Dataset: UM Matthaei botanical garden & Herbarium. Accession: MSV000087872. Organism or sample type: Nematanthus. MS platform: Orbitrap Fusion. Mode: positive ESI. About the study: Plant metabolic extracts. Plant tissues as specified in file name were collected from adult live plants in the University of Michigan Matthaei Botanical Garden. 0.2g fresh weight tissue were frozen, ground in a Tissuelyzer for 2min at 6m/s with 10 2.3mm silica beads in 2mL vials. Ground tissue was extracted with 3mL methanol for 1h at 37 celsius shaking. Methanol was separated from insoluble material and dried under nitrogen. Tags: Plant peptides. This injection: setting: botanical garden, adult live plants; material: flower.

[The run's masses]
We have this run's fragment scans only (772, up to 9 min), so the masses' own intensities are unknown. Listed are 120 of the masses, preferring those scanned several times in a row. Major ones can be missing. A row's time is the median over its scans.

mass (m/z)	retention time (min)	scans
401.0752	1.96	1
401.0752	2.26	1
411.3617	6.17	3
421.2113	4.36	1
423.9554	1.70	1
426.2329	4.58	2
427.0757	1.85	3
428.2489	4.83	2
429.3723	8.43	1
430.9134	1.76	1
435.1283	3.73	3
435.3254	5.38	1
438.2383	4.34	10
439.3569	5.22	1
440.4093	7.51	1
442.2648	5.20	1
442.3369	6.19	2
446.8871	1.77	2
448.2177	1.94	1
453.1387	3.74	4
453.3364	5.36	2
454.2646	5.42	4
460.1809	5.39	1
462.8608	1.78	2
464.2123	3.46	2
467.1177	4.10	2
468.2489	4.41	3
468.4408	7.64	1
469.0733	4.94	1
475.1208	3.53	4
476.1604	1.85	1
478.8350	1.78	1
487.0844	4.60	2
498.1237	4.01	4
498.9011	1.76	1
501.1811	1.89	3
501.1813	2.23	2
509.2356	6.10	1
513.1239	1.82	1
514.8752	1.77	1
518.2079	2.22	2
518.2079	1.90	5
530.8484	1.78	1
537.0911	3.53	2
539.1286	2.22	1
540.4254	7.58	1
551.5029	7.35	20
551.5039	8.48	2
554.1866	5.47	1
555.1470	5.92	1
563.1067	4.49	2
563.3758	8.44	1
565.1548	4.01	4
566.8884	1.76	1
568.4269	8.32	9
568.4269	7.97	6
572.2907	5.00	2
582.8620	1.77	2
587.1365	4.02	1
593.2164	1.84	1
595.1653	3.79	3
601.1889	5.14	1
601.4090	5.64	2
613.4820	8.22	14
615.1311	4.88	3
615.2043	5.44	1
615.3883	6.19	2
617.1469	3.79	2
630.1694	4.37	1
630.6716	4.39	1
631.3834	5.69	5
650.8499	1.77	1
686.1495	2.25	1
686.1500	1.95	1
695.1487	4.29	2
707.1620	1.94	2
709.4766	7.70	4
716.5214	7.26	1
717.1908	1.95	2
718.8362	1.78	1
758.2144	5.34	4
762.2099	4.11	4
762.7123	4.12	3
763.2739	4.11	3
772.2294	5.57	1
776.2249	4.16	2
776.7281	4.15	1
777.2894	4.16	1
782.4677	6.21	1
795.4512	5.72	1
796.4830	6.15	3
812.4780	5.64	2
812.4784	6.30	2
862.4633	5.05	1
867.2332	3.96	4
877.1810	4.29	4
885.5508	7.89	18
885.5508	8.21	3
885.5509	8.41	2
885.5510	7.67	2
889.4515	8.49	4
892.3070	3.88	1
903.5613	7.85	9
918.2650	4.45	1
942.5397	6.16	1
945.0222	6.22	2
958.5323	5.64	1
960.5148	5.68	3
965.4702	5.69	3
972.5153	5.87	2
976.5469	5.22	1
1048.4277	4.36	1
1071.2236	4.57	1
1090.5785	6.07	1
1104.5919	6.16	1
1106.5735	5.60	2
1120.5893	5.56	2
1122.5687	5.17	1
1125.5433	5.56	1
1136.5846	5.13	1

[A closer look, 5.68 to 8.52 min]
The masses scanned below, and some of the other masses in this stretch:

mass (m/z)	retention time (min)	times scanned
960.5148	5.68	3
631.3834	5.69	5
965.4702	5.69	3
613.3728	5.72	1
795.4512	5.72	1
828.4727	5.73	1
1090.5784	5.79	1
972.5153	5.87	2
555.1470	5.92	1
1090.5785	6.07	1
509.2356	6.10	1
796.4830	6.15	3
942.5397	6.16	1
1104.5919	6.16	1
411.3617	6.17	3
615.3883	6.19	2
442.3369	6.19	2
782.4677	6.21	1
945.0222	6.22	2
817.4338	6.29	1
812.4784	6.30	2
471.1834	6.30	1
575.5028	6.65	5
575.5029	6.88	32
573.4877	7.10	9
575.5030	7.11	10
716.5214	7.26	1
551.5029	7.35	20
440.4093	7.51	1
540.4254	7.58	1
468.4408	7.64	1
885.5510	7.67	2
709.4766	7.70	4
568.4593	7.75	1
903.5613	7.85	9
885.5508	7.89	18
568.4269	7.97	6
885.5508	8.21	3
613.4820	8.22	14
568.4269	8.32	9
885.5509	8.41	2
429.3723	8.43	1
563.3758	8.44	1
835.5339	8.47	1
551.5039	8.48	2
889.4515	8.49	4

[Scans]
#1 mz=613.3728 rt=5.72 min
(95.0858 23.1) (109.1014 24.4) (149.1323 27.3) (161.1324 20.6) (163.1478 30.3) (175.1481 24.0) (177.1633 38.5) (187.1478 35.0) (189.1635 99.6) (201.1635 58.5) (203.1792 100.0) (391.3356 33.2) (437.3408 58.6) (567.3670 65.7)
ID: Tentatively CC1(C)CCC2(C(=O)O)CCC3(C)C(=CCC4C5(C)CCC(OC6OC(C(=O)O)C(O)C(O)C6O)C(C)(CO)C5CCC43C)C2C1 or a related isomer (C36H56O10, [M+H-2H2O]+). Confidence 0.51. Class: Prenol lipids.
Fragment ions: m/z 567.3670 C35H51O6+; m/z 437.3408 C30H45O2+; m/z 391.3356 C29H43+; m/z 203.1792 C15H23+; m/z 201.1635 C15H21+; m/z 189.1635 C14H21+; m/z 187.1478 C14H19+; m/z 177.1633 C13H21+; m/z 175.1481 C13H19+; m/z 163.1478 C12H19+; m/z 161.1324 C12H17+; m/z 149.1323 C11H17+; m/z 109.1014 C8H13+; m/z 95.0858 C7H11+

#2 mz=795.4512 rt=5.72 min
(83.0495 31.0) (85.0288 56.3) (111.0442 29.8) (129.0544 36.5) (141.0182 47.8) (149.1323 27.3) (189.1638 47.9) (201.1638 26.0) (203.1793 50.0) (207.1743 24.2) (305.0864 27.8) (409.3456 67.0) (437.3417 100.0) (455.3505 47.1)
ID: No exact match. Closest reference: alpha-Hederin, CC1OC(OC2C(OC3CCC4(C)C(CCC5(C)C4CC=C4C6CC(C)(C)CCC6(C(=O)O)CCC45C)C3(C)CO)OCC(O)C2O)C(O)C(O)C1O ([M+H]+ 751.4627), shifted by +43.9898 (+CO2). (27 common, 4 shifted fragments) So [M+H]+ of C42H66O14. Likely change: a carboxyl group added. Treat the relationship as a lead only.
Fragment ions: m/z 455.3505 C30H47O3+; m/z 437.3417 C30H45O2+; m/z 409.3456 C29H45O+; m/z 207.1743 C14H23O+; m/z 203.1793 C15H23+; m/z 201.1638 C15H21+; m/z 189.1638 C14H21+; m/z 149.1323 C11H17+; m/z 141.0182 C6H5O4+; m/z 129.0544 C6H9O3+; m/z 111.0442 C6H7O2+; m/z 85.0288 C4H5O2+; m/z 83.0495 C5H7O+

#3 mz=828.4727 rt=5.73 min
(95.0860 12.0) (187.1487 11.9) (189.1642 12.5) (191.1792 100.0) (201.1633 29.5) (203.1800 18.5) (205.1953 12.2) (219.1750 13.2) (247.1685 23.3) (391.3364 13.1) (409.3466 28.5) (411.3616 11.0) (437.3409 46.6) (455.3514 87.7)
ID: Tentatively CC1(C)CCC2(C(=O)OC3OC(CO)C(O)C(O)C3O)CCC3(C)C(=CCC4C5(C)CCC(OC6OC(C(=O)O)C(O)C(O)C6O)C(C)(C)C5CCC43C)C2C1O or a related isomer (C42H66O15, [M+NH4]+). Confidence 0.52. Class: Prenol lipids.
Fragment ions: m/z 455.3514 C30H47O3+; m/z 437.3409 C30H45O2+; m/z 411.3616 C29H47O+; m/z 409.3466 C29H45O+; m/z 391.3364 C29H43+; m/z 247.1685 C16H23O2+; m/z 219.1750 C15H23O+; m/z 205.1953 C15H25+; m/z 203.1800 C15H23+; m/z 201.1633 C15H21+; m/z 191.1792 C14H23+; m/z 189.1642 C14H21+; m/z 187.1487 C14H19+; m/z 95.0860 C7H11+

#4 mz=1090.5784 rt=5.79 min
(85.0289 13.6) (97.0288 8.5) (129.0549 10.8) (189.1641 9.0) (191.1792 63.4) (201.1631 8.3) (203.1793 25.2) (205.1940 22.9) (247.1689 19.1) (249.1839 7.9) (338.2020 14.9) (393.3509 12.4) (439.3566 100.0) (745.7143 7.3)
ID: C53H84O22, [M+NH4]+: CC1OC(OC2C(O)COC(OC3C(OC4CCC5(C)C(CCC6(C)C5CC=C5C7CC(C)(C)CCC7(C(=O)OC7OC(CO)C(O)C(O)C7O)CCC56C)C4(C)C)OC(C(=O)O)C(O)C3O)C2O)C(O)C(O)C1O or an isomer (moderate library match). Compound class: Lipids and lipid-like molecules > Prenol lipids.
Fragment ions: m/z 439.3566 C30H47O2+; m/z 393.3509 C29H45+; m/z 247.1689 C16H23O2+; m/z 205.1940 C15H25+; m/z 203.1793 C15H23+; m/z 191.1792 C14H23+; m/z 129.0549 C6H9O3+; m/z 85.0289 C4H5O2+

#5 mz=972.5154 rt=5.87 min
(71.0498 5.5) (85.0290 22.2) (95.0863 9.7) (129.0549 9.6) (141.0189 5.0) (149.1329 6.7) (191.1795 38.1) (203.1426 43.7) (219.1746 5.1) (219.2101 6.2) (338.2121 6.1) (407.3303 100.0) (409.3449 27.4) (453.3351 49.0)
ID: Ion C48H78NO19+, likely [M+NH4]+ of C48H74O19; structure open. Confidence 0.98.
Fragment ions: m/z 453.3351 C30H45O3+; m/z 409.3449 C29H45O+; m/z 407.3303 C29H43O+; m/z 338.2121 C22H28NO2+; m/z 219.2101 C16H27+; m/z 219.1746 C15H23O+; m/z 203.1426 C14H19O+; m/z 191.1795 C14H23+; m/z 149.1329 C11H17+; m/z 141.0189 C6H5O4+; m/z 129.0549 C6H9O3+; m/z 95.0863 C7H11+; m/z 85.0290 C4H5O2+; m/z 71.0498 C4H7O+
Chance of each structure for C48H74O19 [M+NH4]+: CC1OC(OC2C(OC3C(OC4CCC5(C)C(CCC6(C)C5CC=C5C7CC8(C)CC(OC8=O)C7(C)CCC56C)C4(C)CO)OC(C(=O)O)C(O)C3O)OC(CO)C(O)C2O)C(O)C(O)C1O 6%; CC1OC(OC2C(OC3C(OC4CCC5(C)C(CCC6(C)C5CC=C5C7CC(C)(C(=O)O)CC(=O)C7(C)CCC56C)C4(C)C)OC(C(=O)O)C(O)C3O)OC(CO)C(O)C2O)C(O)C(O)C1O 5%; Dumortierinoside A, CC1OC(OC2C(OC3C(OC4CCC5(C)C(CCC6(C)C5CC=C5C7CC(C)(C)CC(O)C78CC(OC8=O)C56C)C4(C)C)OC(C(=O)O)C(O)C3O)OC(CO)C(O)C2O)C(O)C(O)C1O 4%; something else 85%

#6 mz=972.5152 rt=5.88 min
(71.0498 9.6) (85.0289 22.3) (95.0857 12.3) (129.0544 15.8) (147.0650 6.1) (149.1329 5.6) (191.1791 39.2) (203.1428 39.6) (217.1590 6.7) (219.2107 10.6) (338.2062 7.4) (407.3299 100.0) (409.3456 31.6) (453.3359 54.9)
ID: Ion C48H78NO19+, likely [M+NH4]+ of C48H74O19; structure open. Confidence 0.97.
Fragment ions: m/z 453.3359 C30H45O3+; m/z 409.3456 C29H45O+; m/z 407.3299 C29H43O+; m/z 219.2107 C16H27+; m/z 217.1590 C15H21O+; m/z 203.1428 C14H19O+; m/z 191.1791 C14H23+; m/z 149.1329 C11H17+; m/z 147.0650 C6H11O4+; m/z 129.0544 C6H9O3+; m/z 95.0857 C7H11+; m/z 85.0289 C4H5O2+; m/z 71.0498 C4H7O+
Chance of each structure for C48H74O19 [M+NH4]+: CC1OC(OC2C(OC3C(OC4CCC5(C)C(CCC6(C)C5CC=C5C7CC8(C)CC(OC8=O)C7(C)CCC56C)C4(C)CO)OC(C(=O)O)C(O)C3O)OC(CO)C(O)C2O)C(O)C(O)C1O 6%; CC1OC(OC2C(OC3C(OC4CCC5(C)C(CCC6(C)C5CC=C5C7CC(C)(C(=O)O)CC(=O)C7(C)CCC56C)C4(C)C)OC(C(=O)O)C(O)C3O)OC(CO)C(O)C2O)C(O)C(O)C1O 5%; Dumortierinoside A, CC1OC(OC2C(OC3C(OC4CCC5(C)C(CCC6(C)C5CC=C5C7CC(C)(C)CC(O)C78CC(OC8=O)C56C)C4(C)C)OC(C(=O)O)C(O)C3O)OC(CO)C(O)C2O)C(O)C(O)C1O 4%; something else 85%

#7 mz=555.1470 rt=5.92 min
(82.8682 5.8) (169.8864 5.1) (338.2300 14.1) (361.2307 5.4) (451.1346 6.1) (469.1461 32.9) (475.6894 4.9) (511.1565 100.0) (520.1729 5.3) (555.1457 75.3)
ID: Ion C26H28NaO12+, likely [M+Na]+ of C26H28O12; structure open. Confidence 0.96.
Fragment ions: m/z 555.1457 precursor; m/z 511.1565 C25H28NaO10+; m/z 469.1461 C23H26NaO9+; m/z 451.1346 C23H24NaO8+

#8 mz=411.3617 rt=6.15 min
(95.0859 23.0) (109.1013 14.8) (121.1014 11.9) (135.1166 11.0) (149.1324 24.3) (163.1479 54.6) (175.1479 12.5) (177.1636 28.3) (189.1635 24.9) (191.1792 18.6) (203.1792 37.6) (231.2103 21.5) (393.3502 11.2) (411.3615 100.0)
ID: Ion formula C29H47O+; adduct and structure open. Confidence 1.00. Class: Prenol lipids.
Fragment ions: m/z 411.3615 precursor; m/z 393.3502 C29H45+; m/z 231.2103 C17H27+; m/z 203.1792 C15H23+; m/z 191.1792 C14H23+; m/z 189.1635 C14H21+; m/z 177.1636 C13H21+; m/z 175.1479 C13H19+; m/z 163.1479 C12H19+; m/z 149.1324 C11H17+; m/z 135.1166 C10H15+; m/z 121.1014 C9H13+; m/z 109.1013 C8H13+; m/z 95.0859 C7H11+

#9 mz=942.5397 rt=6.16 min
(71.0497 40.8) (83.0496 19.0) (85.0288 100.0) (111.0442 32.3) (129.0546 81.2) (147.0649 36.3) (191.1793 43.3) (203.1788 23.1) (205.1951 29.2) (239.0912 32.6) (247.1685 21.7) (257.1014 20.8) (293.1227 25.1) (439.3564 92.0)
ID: Ion C48H80NO17+, likely [M+NH4]+ of C48H76O17; structure open. Confidence 0.96.
Fragment ions: m/z 439.3564 C30H47O2+; m/z 293.1227 C12H21O8+; m/z 257.1014 C12H17O6+; m/z 247.1685 C16H23O2+; m/z 239.0912 C12H15O5+; m/z 205.1951 C15H25+; m/z 203.1788 C15H23+; m/z 191.1793 C14H23+; m/z 147.0649 C6H11O4+; m/z 129.0546 C6H9O3+; m/z 111.0442 C6H7O2+; m/z 85.0288 C4H5O2+; m/z 83.0496 C5H7O+; m/z 71.0497 C4H7O+

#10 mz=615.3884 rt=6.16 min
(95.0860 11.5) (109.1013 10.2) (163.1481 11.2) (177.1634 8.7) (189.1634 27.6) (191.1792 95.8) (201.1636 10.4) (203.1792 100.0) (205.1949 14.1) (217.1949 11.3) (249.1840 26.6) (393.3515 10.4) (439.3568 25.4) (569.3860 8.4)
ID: Tentatively Calenduloside E, CC1(C)CCC2(C(=O)O)CCC3(C)C(=CCC4C5(C)CCC(OC6OC(C(=O)O)C(O)C(O)C6O)C(C)(C)C5CCC43C)C2C1 or a related isomer (C36H56O9, [M+H-H2O]+). Confidence 0.59.
Fragment ions: m/z 569.3860 C35H53O6+; m/z 439.3568 C30H47O2+; m/z 393.3515 C29H45+; m/z 249.1840 C16H25O2+; m/z 217.1949 C16H25+; m/z 205.1949 C15H25+; m/z 203.1792 C15H23+; m/z 201.1636 C15H21+; m/z 191.1792 C14H23+; m/z 189.1634 C14H21+; m/z 177.1634 C13H21+; m/z 163.1481 C12H19+; m/z 109.1013 C8H13+; m/z 95.0860 C7H11+

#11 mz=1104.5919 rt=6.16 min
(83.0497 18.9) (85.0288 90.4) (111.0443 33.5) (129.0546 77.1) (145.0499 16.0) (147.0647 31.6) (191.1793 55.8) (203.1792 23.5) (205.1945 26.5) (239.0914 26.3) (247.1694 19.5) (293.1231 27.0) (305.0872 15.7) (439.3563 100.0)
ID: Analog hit: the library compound | CC1OC(OC2C(O)C(OC3CCC4(C)C(CCC5(C)C4CC=C4C6CC(C)(C)CCC6(C(=O)OC6OC(CO)C(O)C(O)C6O)CCC45C)C3(C)C)OC(C(=O)O)C2O)C(OC2OC(CO)C(O)C(O)C2O)C(O)C1O | [M+NH4]+ | delta -15.9949 | -O. (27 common, 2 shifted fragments) Likely C54H86O22, observed as [M+NH4]+. Probably one oxygen fewer (a deoxy form); the site is not known. The formula is firmer than the structure.
Fragment ions: m/z 439.3563 C30H47O2+; m/z 305.0872 C12H17O9+; m/z 293.1231 C12H21O8+; m/z 247.1694 C16H23O2+; m/z 205.1945 C15H25+; m/z 203.1792 C15H23+; m/z 191.1793 C14H23+; m/z 147.0647 C6H11O4+; m/z 145.0499 C6H9O4+; m/z 129.0546 C6H9O3+; m/z 111.0443 C6H7O2+; m/z 85.0288 C4H5O2+; m/z 83.0497 C5H7O+

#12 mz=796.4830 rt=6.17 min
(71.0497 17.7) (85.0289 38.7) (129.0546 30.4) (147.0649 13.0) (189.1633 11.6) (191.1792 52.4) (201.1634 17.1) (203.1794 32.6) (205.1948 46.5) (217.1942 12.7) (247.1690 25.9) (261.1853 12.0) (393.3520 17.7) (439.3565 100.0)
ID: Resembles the [M+NH4]+ spectrum of Zingibroside R1 (CC1(C)CCC2(C(=O)O)CCC3(C)C(=CCC4C5(C)CCC(OC6OC(C(=O)O)C(O)C(O)C6OC6OC(CO)C(O)C(O)C6O)C(C)(C)C5CCC43C)C2C1, m/z 812.4791); the precursor differs by -O. (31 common, 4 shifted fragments) Ion C42H70NO13+, neutral C42H66O13. Suggests one oxygen fewer (a deoxy form). The link is tentative.
Fragment ions: m/z 439.3565 C30H47O2+; m/z 393.3520 C29H45+; m/z 261.1853 C17H25O2+; m/z 247.1690 C16H23O2+; m/z 217.1942 C16H25+; m/z 205.1948 C15H25+; m/z 203.1794 C15H23+; m/z 201.1634 C15H21+; m/z 191.1792 C14H23+; m/z 189.1633 C14H21+; m/z 147.0649 C6H11O4+; m/z 129.0546 C6H9O3+; m/z 85.0289 C4H5O2+

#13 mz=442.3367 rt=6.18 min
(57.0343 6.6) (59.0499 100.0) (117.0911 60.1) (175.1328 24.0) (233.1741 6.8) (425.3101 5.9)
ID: [M+NH4]+ of C21H44O8, probably PPG (7), CC(O)COC(C)COC(C)COC(C)COC(C)COC(C)COC(C)CO. Confidence 0.86. Class: Organooxygen compounds.
Fragment ions: m/z 425.3101 C21H45O8+; m/z 233.1741 C12H25O4+; m/z 175.1328 C9H19O3+; m/z 117.0911 C6H13O2+; m/z 59.0499 C3H7O+; m/z 57.0343 C3H5O+
Chance of each structure for C21H44O8 [M+NH4]+: PPG (7), CC(O)COC(C)COC(C)COC(C)COC(C)COC(C)COC(C)CO 86%; CC(O)COCC(C)OCC(C)OCC(C)OCC(C)OCC(C)OCC(C)O 3%; something else 11%

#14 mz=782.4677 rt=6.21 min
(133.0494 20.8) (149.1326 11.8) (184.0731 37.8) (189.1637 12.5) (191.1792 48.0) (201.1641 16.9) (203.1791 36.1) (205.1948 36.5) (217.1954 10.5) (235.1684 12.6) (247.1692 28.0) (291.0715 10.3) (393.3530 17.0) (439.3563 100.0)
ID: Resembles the [M+NH4]+ spectrum of Zingibroside R1 (CC1(C)CCC2(C(=O)O)CCC3(C)C(=CCC4C5(C)CCC(OC6OC(C(=O)O)C(O)C(O)C6OC6OC(CO)C(O)C(O)C6O)C(C)(C)C5CCC43C)C2C1, m/z 812.4791); the precursor differs by -CH2O. 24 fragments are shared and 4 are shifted. Likely C41H64O13, observed as [M+NH4]+. The link is tentative.
Fragment ions: m/z 439.3563 C30H47O2+; m/z 393.3530 C29H45+; m/z 291.0715 C11H15O9+; m/z 247.1692 C16H23O2+; m/z 235.1684 C15H23O2+; m/z 217.1954 C16H25+; m/z 205.1948 C15H25+; m/z 203.1791 C15H23+; m/z 201.1641 C15H21+; m/z 191.1792 C14H23+; m/z 189.1637 C14H21+; m/z 149.1326 C11H17+; m/z 133.0494 C5H9O4+

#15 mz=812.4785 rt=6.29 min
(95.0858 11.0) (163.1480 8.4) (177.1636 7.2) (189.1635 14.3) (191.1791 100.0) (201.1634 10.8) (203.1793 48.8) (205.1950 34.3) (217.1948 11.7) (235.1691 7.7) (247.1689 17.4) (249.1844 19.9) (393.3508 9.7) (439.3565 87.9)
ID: Ion C42H70NO14+, likely [M+NH4]+ of C42H66O14; structure open. Confidence 0.98. Class: Prenol lipids.
Fragment ions: m/z 439.3565 C30H47O2+; m/z 393.3508 C29H45+; m/z 249.1844 C16H25O2+; m/z 247.1689 C16H23O2+; m/z 235.1691 C15H23O2+; m/z 217.1948 C16H25+; m/z 205.1950 C15H25+; m/z 203.1793 C15H23+; m/z 201.1634 C15H21+; m/z 191.1791 C14H23+; m/z 189.1635 C14H21+; m/z 177.1636 C13H21+; m/z 163.1480 C12H19+; m/z 95.0858 C7H11+
Chance of each structure for C42H66O14 [M+NH4]+: Calendulaglycoside E, CC1(C)CCC2(C(=O)O)CCC3(C)C(=CCC4C5(C)CCC(OC6OC(C(=O)O)C(OC7OC(CO)C(O)C(O)C7O)C(O)C6O)C(C)(C)C5CCC43C)C2C1 7%; CC1(C)CCC2(C(=O)O)CCC3(C)C(=CCC4C5(C)CCC(OC6OC(CO)C(O)C(O)C6OC6OC(C(=O)O)C(O)C(O)C6O)C(C)(C)C5CCC43C)C2C1 4%; something else 89%

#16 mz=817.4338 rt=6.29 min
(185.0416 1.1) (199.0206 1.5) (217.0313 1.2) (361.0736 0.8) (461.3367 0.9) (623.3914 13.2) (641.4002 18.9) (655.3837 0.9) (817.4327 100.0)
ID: Elutes with scan 15, and the two masses fit one molecule, C42H66O14, as [M+NH4]+ there and [M+Na]+ here. Likely Wedelin, CC1(C)CCC2(C(=O)OC3OC(CO)C(O)C(O)C3O)CCC3(C)C(=CCC4C5(C)CCC(OC6OC(C(=O)O)C(O)C(O)C6O)C(C)(C)C5CCC43C)C2C1 or a close isomer (C42H66O14, [M+Na]+). Confidence 0.74. Class: Prenol lipids.
Fragment ions: m/z 817.4327 precursor; m/z 641.4002 C36H58NaO8+; m/z 461.3367 C30H46NaO2+; m/z 361.0736 C12H18NaO11+; m/z 217.0313 C6H10NaO7+; m/z 199.0206 C6H8NaO6+; m/z 185.0416 C6H10NaO5+
Chance of each structure for C42H66O14 [M+Na]+: Wedelin, CC1(C)CCC2(C(=O)OC3OC(CO)C(O)C(O)C3O)CCC3(C)C(=CCC4C5(C)CCC(OC6OC(C(=O)O)C(O)C(O)C6O)C(C)(C)C5CCC43C)C2C1 7%; CC1CCC2(C(=O)OC3OC(CO)C(O)C(O)C3O)CCC3(C)C(=CCC4C5(C)CCC(OC6OC(C(=O)O)C(O)C(O)C6O)C(C)(C)C5CCC43C)C2C1C 4%; something else 89%

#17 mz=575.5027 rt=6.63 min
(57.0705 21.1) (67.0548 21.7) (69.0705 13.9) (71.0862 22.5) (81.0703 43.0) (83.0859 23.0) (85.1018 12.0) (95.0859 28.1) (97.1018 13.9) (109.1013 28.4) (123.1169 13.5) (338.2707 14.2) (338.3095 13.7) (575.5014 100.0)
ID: Ion C37H67O4+, likely [M+H-H2O]+ of C37H68O5; structure open. Confidence 0.73.
Fragment ions: m/z 575.5014 precursor; m/z 123.1169 C9H15+; m/z 109.1013 C8H13+; m/z 97.1018 C7H13+; m/z 95.0859 C7H11+; m/z 85.1018 C6H13+; m/z 83.0859 C6H11+; m/z 81.0703 C6H9+; m/z 71.0862 C5H11+; m/z 69.0705 C5H9+; m/z 67.0548 C5H7+; m/z 57.0705 C4H9+

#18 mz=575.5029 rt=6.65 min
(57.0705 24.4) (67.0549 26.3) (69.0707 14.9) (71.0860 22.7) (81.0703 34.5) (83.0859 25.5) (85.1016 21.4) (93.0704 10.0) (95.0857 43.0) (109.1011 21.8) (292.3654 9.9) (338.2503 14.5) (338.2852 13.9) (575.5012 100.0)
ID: Tentative composition C37H67O4+.
Fragment ions: m/z 575.5012 precursor; m/z 109.1011 C8H13+; m/z 95.0857 C7H11+; m/z 93.0704 C7H9+; m/z 85.1016 C6H13+; m/z 83.0859 C6H11+; m/z 81.0703 C6H9+; m/z 71.0860 C5H11+; m/z 69.0707 C5H9+; m/z 67.0549 C5H7+; m/z 57.0705 C4H9+

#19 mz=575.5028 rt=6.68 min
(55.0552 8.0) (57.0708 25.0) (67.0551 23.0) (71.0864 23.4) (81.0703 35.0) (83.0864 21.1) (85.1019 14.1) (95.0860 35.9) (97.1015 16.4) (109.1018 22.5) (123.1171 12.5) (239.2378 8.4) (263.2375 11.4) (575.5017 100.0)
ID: Ion C37H67O4+, likely [M+H-H2O]+ of C37H68O5; structure open. Confidence 0.77. Class: Glycerolipids. A better scan would help confirm this.
Fragment ions: m/z 575.5017 precursor; m/z 263.2375 C18H31O+; m/z 239.2378 C16H31O+; m/z 123.1171 C9H15+; m/z 109.1018 C8H13+; m/z 97.1015 C7H13+; m/z 95.0860 C7H11+; m/z 85.1019 C6H13+; m/z 83.0864 C6H11+; m/z 81.0703 C6H9+; m/z 71.0864 C5H11+; m/z 67.0551 C5H7+; m/z 57.0708 C4H9+

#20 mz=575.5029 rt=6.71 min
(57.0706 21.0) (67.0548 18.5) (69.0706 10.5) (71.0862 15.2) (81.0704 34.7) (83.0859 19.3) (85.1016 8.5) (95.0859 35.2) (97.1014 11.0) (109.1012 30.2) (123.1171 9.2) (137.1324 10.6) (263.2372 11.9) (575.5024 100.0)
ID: Ion C37H67O4+, likely [M+H-H2O]+ of C37H68O5; structure open. Confidence 0.82.
Fragment ions: m/z 575.5024 precursor; m/z 263.2372 C18H31O+; m/z 137.1324 C10H17+; m/z 123.1171 C9H15+; m/z 109.1012 C8H13+; m/z 97.1014 C7H13+; m/z 95.0859 C7H11+; m/z 85.1016 C6H13+; m/z 83.0859 C6H11+; m/z 81.0704 C6H9+; m/z 71.0862 C5H11+; m/z 69.0706 C5H9+; m/z 67.0548 C5H7+; m/z 57.0706 C4H9+

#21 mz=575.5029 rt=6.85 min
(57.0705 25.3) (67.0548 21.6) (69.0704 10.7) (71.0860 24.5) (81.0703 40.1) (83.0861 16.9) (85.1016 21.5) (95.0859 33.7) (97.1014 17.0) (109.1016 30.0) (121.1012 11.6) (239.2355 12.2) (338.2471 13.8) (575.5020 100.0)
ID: Ion C37H67O4+, likely [M+H-H2O]+ of C37H68O5; structure open. Confidence 0.80.
Fragment ions: m/z 575.5020 precursor; m/z 239.2355 C16H31O+; m/z 121.1012 C9H13+; m/z 109.1016 C8H13+; m/z 97.1014 C7H13+; m/z 95.0859 C7H11+; m/z 85.1016 C6H13+; m/z 83.0861 C6H11+; m/z 81.0703 C6H9+; m/z 71.0860 C5H11+; m/z 69.0704 C5H9+; m/z 67.0548 C5H7+; m/z 57.0705 C4H9+

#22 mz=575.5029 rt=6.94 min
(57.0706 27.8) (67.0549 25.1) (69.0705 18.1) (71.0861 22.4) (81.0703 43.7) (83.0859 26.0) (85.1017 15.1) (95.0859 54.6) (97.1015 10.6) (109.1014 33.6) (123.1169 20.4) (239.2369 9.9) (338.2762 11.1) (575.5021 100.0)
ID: Ion C37H67O4+, likely [M+H-H2O]+ of C37H68O5; structure open. Confidence 0.81.
Fragment ions: m/z 575.5021 precursor; m/z 239.2369 C16H31O+; m/z 123.1169 C9H15+; m/z 109.1014 C8H13+; m/z 97.1015 C7H13+; m/z 95.0859 C7H11+; m/z 85.1017 C6H13+; m/z 83.0859 C6H11+; m/z 81.0703 C6H9+; m/z 71.0861 C5H11+; m/z 69.0705 C5H9+; m/z 67.0549 C5H7+; m/z 57.0706 C4H9+

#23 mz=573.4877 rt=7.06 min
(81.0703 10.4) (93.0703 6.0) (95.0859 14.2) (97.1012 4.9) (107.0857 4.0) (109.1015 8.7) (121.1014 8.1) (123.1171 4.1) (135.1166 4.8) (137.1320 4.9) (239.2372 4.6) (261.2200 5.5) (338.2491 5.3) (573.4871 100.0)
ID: Tentative composition C37H65O4+.
Fragment ions: m/z 573.4871 precursor; m/z 261.2200 C18H29O+; m/z 239.2372 C16H31O+; m/z 137.1320 C10H17+; m/z 135.1166 C10H15+; m/z 123.1171 C9H15+; m/z 121.1014 C9H13+; m/z 109.1015 C8H13+; m/z 107.0857 C8H11+; m/z 97.1012 C7H13+; m/z 95.0859 C7H11+; m/z 93.0703 C7H9+; m/z 81.0703 C6H9+

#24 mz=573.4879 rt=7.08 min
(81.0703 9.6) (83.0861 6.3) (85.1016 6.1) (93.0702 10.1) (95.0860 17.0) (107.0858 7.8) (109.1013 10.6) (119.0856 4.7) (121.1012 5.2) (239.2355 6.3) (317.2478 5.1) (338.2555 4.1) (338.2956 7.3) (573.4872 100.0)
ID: Tentative composition C37H65O4+. A better scan would help confirm this. Confidence 0.78.
Fragment ions: m/z 573.4872 precursor; m/z 338.2956 C25H38+•; m/z 317.2478 C21H33O2+; m/z 239.2355 C16H31O+; m/z 121.1012 C9H13+; m/z 119.0856 C9H11+; m/z 109.1013 C8H13+; m/z 107.0858 C8H11+; m/z 95.0860 C7H11+; m/z 93.0702 C7H9+; m/z 85.1016 C6H13+; m/z 83.0861 C6H11+; m/z 81.0703 C6H9+

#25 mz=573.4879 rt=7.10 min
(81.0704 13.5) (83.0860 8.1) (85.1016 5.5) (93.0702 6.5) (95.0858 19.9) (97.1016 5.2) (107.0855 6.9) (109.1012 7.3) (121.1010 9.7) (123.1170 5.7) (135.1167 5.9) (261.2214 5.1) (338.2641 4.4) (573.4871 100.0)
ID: Tentative composition C37H65O4+. A better scan would help confirm this. Confidence 0.78.
Fragment ions: m/z 573.4871 precursor; m/z 261.2214 C18H29O+; m/z 135.1167 C10H15+; m/z 123.1170 C9H15+; m/z 121.1010 C9H13+; m/z 109.1012 C8H13+; m/z 107.0855 C8H11+; m/z 97.1016 C7H13+; m/z 95.0858 C7H11+; m/z 93.0702 C7H9+; m/z 85.1016 C6H13+; m/z 83.0860 C6H11+; m/z 81.0704 C6H9+

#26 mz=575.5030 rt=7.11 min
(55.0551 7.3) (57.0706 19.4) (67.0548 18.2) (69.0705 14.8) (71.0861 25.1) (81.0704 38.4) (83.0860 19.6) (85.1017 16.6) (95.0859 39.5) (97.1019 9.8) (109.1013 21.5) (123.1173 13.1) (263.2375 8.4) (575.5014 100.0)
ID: Ion C37H67O4+, likely [M+H-H2O]+ of C37H68O5; structure open. Confidence 0.81.
Fragment ions: m/z 575.5014 precursor; m/z 263.2375 C18H31O+; m/z 123.1173 C9H15+; m/z 109.1013 C8H13+; m/z 97.1019 C7H13+; m/z 95.0859 C7H11+; m/z 85.1017 C6H13+; m/z 83.0860 C6H11+; m/z 81.0704 C6H9+; m/z 71.0861 C5H11+; m/z 69.0705 C5H9+; m/z 67.0548 C5H7+; m/z 57.0706 C4H9+; m/z 55.0551 C4H7+

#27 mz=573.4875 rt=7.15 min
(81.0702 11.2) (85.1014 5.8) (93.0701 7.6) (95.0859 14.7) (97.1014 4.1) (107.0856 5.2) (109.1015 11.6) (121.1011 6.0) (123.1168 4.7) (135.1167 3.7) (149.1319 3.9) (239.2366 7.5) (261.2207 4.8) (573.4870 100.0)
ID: Tentative composition C37H65O4+.
Fragment ions: m/z 573.4870 precursor; m/z 261.2207 C18H29O+; m/z 239.2366 C16H31O+; m/z 149.1319 C11H17+; m/z 135.1167 C10H15+; m/z 123.1168 C9H15+; m/z 121.1011 C9H13+; m/z 109.1015 C8H13+; m/z 107.0856 C8H11+; m/z 97.1014 C7H13+; m/z 95.0859 C7H11+; m/z 93.0701 C7H9+; m/z 85.1014 C6H13+; m/z 81.0702 C6H9+

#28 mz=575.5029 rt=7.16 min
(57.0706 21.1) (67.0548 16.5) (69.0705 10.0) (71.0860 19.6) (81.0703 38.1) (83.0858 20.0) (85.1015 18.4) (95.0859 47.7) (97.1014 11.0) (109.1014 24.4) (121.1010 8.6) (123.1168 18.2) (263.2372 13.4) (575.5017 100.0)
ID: Ion C37H67O4+, likely [M+H-H2O]+ of C37H68O5; structure open. Confidence 0.81.
Fragment ions: m/z 575.5017 precursor; m/z 263.2372 C18H31O+; m/z 123.1168 C9H15+; m/z 121.1010 C9H13+; m/z 109.1014 C8H13+; m/z 97.1014 C7H13+; m/z 95.0859 C7H11+; m/z 85.1015 C6H13+; m/z 83.0858 C6H11+; m/z 81.0703 C6H9+; m/z 71.0860 C5H11+; m/z 69.0705 C5H9+; m/z 67.0548 C5H7+; m/z 57.0706 C4H9+

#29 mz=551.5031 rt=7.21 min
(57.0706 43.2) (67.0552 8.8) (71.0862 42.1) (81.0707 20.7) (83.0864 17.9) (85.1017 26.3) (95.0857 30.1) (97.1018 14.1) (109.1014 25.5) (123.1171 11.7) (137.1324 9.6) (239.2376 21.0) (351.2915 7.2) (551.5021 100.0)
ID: Tentative composition C35H67O4+.
Fragment ions: m/z 551.5021 precursor; m/z 239.2376 C16H31O+; m/z 137.1324 C10H17+; m/z 123.1171 C9H15+; m/z 109.1014 C8H13+; m/z 97.1018 C7H13+; m/z 95.0857 C7H11+; m/z 85.1017 C6H13+; m/z 83.0864 C6H11+; m/z 81.0707 C6H9+; m/z 71.0862 C5H11+; m/z 57.0706 C4H9+

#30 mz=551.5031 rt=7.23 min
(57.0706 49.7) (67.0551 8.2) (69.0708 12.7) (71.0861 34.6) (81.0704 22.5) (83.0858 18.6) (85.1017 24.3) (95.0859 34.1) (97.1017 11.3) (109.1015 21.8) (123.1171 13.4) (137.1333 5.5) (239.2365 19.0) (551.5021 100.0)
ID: Tentative composition C35H67O4+.
Fragment ions: m/z 551.5021 precursor; m/z 239.2365 C16H31O+; m/z 137.1333 C10H17+; m/z 123.1171 C9H15+; m/z 109.1015 C8H13+; m/z 97.1017 C7H13+; m/z 95.0859 C7H11+; m/z 85.1017 C6H13+; m/z 83.0858 C6H11+; m/z 81.0704 C6H9+; m/z 71.0861 C5H11+; m/z 69.0708 C5H9+; m/z 67.0551 C5H7+; m/z 57.0706 C4H9+

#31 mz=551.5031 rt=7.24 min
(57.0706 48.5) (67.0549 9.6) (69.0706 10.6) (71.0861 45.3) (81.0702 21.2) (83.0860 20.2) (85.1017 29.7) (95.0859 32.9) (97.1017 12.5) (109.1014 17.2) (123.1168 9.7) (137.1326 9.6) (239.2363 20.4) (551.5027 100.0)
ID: Tentative composition C35H67O4+.
Fragment ions: m/z 551.5027 precursor; m/z 239.2363 C16H31O+; m/z 137.1326 C10H17+; m/z 123.1168 C9H15+; m/z 109.1014 C8H13+; m/z 97.1017 C7H13+; m/z 95.0859 C7H11+; m/z 85.1017 C6H13+; m/z 83.0860 C6H11+; m/z 81.0702 C6H9+; m/z 71.0861 C5H11+; m/z 69.0706 C5H9+; m/z 67.0549 C5H7+; m/z 57.0706 C4H9+

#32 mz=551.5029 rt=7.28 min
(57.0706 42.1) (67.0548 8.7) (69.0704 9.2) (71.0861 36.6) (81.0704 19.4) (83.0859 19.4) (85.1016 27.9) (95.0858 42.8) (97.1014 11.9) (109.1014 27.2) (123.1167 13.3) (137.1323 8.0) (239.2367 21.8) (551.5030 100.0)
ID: Tentative composition C35H67O4+.
Fragment ions: m/z 551.5030 precursor; m/z 239.2367 C16H31O+; m/z 137.1323 C10H17+; m/z 123.1167 C9H15+; m/z 109.1014 C8H13+; m/z 97.1014 C7H13+; m/z 95.0858 C7H11+; m/z 85.1016 C6H13+; m/z 83.0859 C6H11+; m/z 81.0704 C6H9+; m/z 71.0861 C5H11+; m/z 69.0704 C5H9+; m/z 67.0548 C5H7+; m/z 57.0706 C4H9+

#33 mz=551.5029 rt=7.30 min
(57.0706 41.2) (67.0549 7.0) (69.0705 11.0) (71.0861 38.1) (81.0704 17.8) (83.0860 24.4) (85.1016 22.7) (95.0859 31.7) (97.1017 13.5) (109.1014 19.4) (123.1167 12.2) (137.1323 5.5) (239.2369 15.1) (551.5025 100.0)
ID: Tentative composition C35H67O4+.
Fragment ions: m/z 551.5025 precursor; m/z 239.2369 C16H31O+; m/z 137.1323 C10H17+; m/z 123.1167 C9H15+; m/z 109.1014 C8H13+; m/z 97.1017 C7H13+; m/z 95.0859 C7H11+; m/z 85.1016 C6H13+; m/z 83.0860 C6H11+; m/z 81.0704 C6H9+; m/z 71.0861 C5H11+; m/z 69.0705 C5H9+; m/z 67.0549 C5H7+; m/z 57.0706 C4H9+

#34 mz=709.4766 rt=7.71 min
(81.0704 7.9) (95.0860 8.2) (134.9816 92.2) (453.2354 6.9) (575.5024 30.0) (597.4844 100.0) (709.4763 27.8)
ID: Ion C38H71NaO8P+, likely [M+Na]+ of C38H71O8P; structure open. Confidence 0.98. Class: Glycerophospholipids.
Fragment ions: m/z 709.4763 precursor; m/z 453.2354 C22H39NaO6P+; m/z 134.9816 CH5NaO4P+; m/z 95.0860 C7H11+; m/z 81.0704 C6H9+

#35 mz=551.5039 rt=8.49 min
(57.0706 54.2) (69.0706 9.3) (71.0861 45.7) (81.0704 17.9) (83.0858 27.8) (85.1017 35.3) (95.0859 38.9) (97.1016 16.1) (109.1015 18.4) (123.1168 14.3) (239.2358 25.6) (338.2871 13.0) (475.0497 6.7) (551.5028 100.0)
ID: Tentative composition C35H67O4+.
Fragment ions: m/z 551.5028 precursor; m/z 239.2358 C16H31O+; m/z 123.1168 C9H15+; m/z 109.1015 C8H13+; m/z 97.1016 C7H13+; m/z 95.0859 C7H11+; m/z 85.1017 C6H13+; m/z 83.0858 C6H11+; m/z 81.0704 C6H9+; m/z 71.0861 C5H11+; m/z 69.0706 C5H9+; m/z 57.0706 C4H9+

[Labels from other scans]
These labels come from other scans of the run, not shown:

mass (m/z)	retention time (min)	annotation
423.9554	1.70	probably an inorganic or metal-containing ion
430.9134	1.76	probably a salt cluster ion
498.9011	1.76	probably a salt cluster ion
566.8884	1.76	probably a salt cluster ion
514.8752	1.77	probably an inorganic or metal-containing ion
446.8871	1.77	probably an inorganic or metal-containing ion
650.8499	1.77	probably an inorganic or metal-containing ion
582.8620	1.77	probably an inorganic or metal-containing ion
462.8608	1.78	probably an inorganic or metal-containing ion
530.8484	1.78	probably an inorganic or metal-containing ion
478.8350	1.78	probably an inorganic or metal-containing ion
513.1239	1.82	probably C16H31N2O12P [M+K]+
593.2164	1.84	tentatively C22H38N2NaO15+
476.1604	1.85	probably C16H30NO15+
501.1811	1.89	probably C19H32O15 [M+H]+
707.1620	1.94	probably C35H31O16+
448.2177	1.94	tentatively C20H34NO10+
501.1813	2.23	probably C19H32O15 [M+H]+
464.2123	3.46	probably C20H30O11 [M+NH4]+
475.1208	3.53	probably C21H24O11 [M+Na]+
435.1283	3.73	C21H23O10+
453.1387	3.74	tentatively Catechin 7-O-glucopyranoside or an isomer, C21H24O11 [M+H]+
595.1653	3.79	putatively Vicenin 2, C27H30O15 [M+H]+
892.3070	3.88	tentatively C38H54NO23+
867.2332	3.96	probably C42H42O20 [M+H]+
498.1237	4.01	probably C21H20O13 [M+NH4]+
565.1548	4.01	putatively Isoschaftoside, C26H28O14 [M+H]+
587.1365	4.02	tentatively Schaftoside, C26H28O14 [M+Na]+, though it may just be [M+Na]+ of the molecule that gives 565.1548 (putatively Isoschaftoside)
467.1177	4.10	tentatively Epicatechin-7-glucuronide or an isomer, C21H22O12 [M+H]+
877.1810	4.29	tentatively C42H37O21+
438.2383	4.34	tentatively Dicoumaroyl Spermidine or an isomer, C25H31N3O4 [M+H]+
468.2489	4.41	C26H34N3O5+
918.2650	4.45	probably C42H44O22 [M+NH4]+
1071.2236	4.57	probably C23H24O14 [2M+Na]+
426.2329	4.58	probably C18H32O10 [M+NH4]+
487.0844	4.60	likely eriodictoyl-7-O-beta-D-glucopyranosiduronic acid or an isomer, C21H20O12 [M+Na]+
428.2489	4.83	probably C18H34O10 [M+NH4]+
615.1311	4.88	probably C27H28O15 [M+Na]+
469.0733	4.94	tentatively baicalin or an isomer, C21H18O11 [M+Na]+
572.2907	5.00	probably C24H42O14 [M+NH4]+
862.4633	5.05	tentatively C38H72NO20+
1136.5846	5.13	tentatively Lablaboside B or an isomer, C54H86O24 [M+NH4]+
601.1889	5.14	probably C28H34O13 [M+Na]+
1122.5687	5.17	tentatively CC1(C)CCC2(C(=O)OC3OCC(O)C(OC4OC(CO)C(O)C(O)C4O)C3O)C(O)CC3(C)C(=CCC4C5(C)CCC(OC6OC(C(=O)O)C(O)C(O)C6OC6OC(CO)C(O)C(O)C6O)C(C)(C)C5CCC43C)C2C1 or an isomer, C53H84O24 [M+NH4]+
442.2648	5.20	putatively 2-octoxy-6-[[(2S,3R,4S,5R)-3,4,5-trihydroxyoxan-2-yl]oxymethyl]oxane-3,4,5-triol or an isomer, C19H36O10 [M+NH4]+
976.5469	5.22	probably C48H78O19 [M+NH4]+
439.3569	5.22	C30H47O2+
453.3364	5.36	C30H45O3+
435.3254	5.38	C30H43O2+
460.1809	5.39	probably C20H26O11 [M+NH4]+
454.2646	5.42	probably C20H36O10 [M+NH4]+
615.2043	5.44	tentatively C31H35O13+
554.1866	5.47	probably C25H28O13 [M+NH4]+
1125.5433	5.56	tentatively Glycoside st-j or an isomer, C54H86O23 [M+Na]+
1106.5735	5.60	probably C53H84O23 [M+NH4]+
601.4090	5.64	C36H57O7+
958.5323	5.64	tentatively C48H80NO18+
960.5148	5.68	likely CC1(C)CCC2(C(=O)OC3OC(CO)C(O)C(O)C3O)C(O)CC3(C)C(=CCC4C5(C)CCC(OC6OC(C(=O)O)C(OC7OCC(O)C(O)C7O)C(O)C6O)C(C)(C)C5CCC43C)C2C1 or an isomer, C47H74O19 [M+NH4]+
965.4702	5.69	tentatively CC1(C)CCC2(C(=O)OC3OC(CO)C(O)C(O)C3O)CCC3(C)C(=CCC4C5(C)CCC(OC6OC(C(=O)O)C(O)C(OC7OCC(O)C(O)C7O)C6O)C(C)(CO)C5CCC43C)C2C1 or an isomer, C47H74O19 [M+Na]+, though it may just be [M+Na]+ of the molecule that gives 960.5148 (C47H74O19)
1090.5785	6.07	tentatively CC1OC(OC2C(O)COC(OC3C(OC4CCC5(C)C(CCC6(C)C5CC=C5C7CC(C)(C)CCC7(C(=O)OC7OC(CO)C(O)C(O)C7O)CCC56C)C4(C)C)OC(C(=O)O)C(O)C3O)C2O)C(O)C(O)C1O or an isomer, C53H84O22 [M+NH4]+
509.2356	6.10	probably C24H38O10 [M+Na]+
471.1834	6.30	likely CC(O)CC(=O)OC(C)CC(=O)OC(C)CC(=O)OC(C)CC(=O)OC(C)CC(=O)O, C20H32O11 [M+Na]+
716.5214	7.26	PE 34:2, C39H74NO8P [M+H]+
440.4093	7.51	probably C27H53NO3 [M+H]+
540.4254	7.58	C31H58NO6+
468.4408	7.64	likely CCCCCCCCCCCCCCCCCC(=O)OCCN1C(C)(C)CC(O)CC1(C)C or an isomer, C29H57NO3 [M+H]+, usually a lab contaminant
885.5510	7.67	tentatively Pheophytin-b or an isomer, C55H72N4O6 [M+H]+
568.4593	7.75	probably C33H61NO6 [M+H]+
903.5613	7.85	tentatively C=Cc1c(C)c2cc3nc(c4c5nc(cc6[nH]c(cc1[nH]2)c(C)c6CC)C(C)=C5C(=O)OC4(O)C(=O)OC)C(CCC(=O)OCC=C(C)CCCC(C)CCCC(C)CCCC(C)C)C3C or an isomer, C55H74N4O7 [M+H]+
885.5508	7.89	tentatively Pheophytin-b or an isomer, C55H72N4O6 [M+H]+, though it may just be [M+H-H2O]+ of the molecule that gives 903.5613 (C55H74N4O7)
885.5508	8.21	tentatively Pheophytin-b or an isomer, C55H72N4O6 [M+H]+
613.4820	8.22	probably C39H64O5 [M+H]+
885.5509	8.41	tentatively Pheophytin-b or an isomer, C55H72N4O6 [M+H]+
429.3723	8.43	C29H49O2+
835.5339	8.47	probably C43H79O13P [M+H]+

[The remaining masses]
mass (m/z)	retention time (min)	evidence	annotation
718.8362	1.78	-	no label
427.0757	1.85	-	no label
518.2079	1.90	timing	probably [M+NH4]+ of the molecule that gives 501.1811 (C19H32O15)
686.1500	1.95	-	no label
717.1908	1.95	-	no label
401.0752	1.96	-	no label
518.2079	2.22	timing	probably [M+NH4]+ of the molecule that gives 501.1813 (C19H32O15)
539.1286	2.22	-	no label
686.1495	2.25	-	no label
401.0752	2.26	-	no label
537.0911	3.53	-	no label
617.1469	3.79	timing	probably [M+Na]+ of the molecule that gives 595.1653 (putatively Vicenin 2)
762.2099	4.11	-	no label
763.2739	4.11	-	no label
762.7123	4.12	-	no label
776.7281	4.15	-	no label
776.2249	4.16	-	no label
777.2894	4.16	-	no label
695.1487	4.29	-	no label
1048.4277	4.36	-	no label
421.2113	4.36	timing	probably [M+H-NH3]+ of the molecule that gives 438.2383 (tentatively Dicoumaroyl Spermidine or an isomer)
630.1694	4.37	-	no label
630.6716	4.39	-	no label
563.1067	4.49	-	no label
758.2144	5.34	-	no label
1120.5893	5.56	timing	probably [M+NH4]+ of the molecule that gives 1125.5433 (tentatively Glycoside st-j or an isomer)
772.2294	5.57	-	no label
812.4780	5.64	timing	probably [M+NH4]+ of the molecule that gives 795.4512 (C42H66O14)
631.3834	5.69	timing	probably [M+H-H2O]+ of the molecule that gives 613.3728 (C36H56O10)
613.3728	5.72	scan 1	tentatively CC1(C)CCC2(C(=O)O)CCC3(C)C(=CCC4C5(C)CCC(OC6OC(C(=O)O)C(O)C(O)C6O)C(C)(CO)C5CCC43C)C2C1 or an isomer, C36H56O10 [M+H-2H2O]+
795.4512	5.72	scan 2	probably C42H66O14 [M+H]+
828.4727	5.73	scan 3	tentatively CC1(C)CCC2(C(=O)OC3OC(CO)C(O)C(O)C3O)CCC3(C)C(=CCC4C5(C)CCC(OC6OC(C(=O)O)C(O)C(O)C6O)C(C)(C)C5CCC43C)C2C1O or an isomer, C42H66O15 [M+NH4]+
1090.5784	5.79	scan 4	tentatively CC1OC(OC2C(O)COC(OC3C(OC4CCC5(C)C(CCC6(C)C5CC=C5C7CC(C)(C)CCC7(C(=O)OC7OC(CO)C(O)C(O)C7O)CCC56C)C4(C)C)OC(C(=O)O)C(O)C3O)C2O)C(O)C(O)C1O or an isomer, C53H84O22 [M+NH4]+
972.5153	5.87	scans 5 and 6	probably C48H74O19 [M+NH4]+
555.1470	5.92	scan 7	probably C26H28O12 [M+Na]+
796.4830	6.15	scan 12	probably C42H66O13 [M+NH4]+
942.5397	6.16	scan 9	probably C48H76O17 [M+NH4]+
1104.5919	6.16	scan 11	probably C54H86O22 [M+NH4]+
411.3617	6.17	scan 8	C29H47O+
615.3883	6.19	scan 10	tentatively Calenduloside E or an isomer, C36H56O9 [M+H-H2O]+
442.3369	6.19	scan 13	likely PPG (7), C21H44O8 [M+NH4]+, usually a lab contaminant
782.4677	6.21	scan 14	probably C41H64O13 [M+NH4]+
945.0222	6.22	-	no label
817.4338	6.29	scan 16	likely Wedelin or an isomer, C42H66O14 [M+Na]+
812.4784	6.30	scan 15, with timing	probably [M+NH4]+ of the molecule that gives 817.4338 (likely Wedelin or an isomer)
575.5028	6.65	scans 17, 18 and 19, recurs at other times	probably C37H68O5 [M+H-H2O]+ (perhaps background, or a peak's tail)
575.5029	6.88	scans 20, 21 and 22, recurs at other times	probably C37H68O5 [M+H-H2O]+ (perhaps background, or a peak's tail)
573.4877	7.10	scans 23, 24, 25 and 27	tentatively C37H65O4+
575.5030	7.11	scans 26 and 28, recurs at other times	probably C37H68O5 [M+H-H2O]+ (perhaps background, or a peak's tail)
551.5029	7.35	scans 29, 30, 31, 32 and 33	tentatively C35H67O4+
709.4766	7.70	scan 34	probably C38H71O8P [M+Na]+
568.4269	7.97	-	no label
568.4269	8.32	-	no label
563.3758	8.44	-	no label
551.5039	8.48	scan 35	tentatively C35H67O4+
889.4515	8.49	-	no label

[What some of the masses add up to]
- At 1.89 min, 2 masses probably come from one molecule, C19H32O15: 501.1811 [M+H]+ and 518.2079 [M+NH4]+.
- At 2.23 min, 2 masses probably come from one molecule, C19H32O15: 501.1813 [M+H]+ and 518.2079 [M+NH4]+.
- At 3.79 min, 2 masses probably come from one molecule, putatively Vicenin 2 (C27H30O15): 595.1653 [M+H]+ and 617.1469 [M+Na]+.
- At 4.34 min, 2 masses probably come from one molecule, tentatively Dicoumaroyl Spermidine or an isomer (C25H31N3O4): 438.2383 [M+H]+ and 421.2113 [M+H-NH3]+.
- At 5.56 min, 2 masses probably come from one molecule, tentatively Glycoside st-j or an isomer (C54H86O23): 1125.5433 [M+Na]+ and 1120.5893 [M+NH4]+.
- At 5.72 min, 2 masses probably come from one molecule, tentatively CC1(C)CCC2(C(=O)O)CCC3(C)C(=CCC4C5(C)CCC(OC6OC(C(=O)O)C(O)C(O)C6O)C(C)(CO)C5CCC43C)C2C1 or an isomer (C36H56O10): 613.3728 [M+H-2H2O]+ and 631.3834 [M+H-H2O]+.
- At 5.72 min, 2 masses probably come from one molecule, C42H66O14: 795.4512 [M+H]+ and 812.4780 [M+NH4]+.
- At 6.29 min, 2 masses probably come from one molecule, likely Wedelin or an isomer (C42H66O14): 817.4338 [M+Na]+ and 812.4784 [M+NH4]+.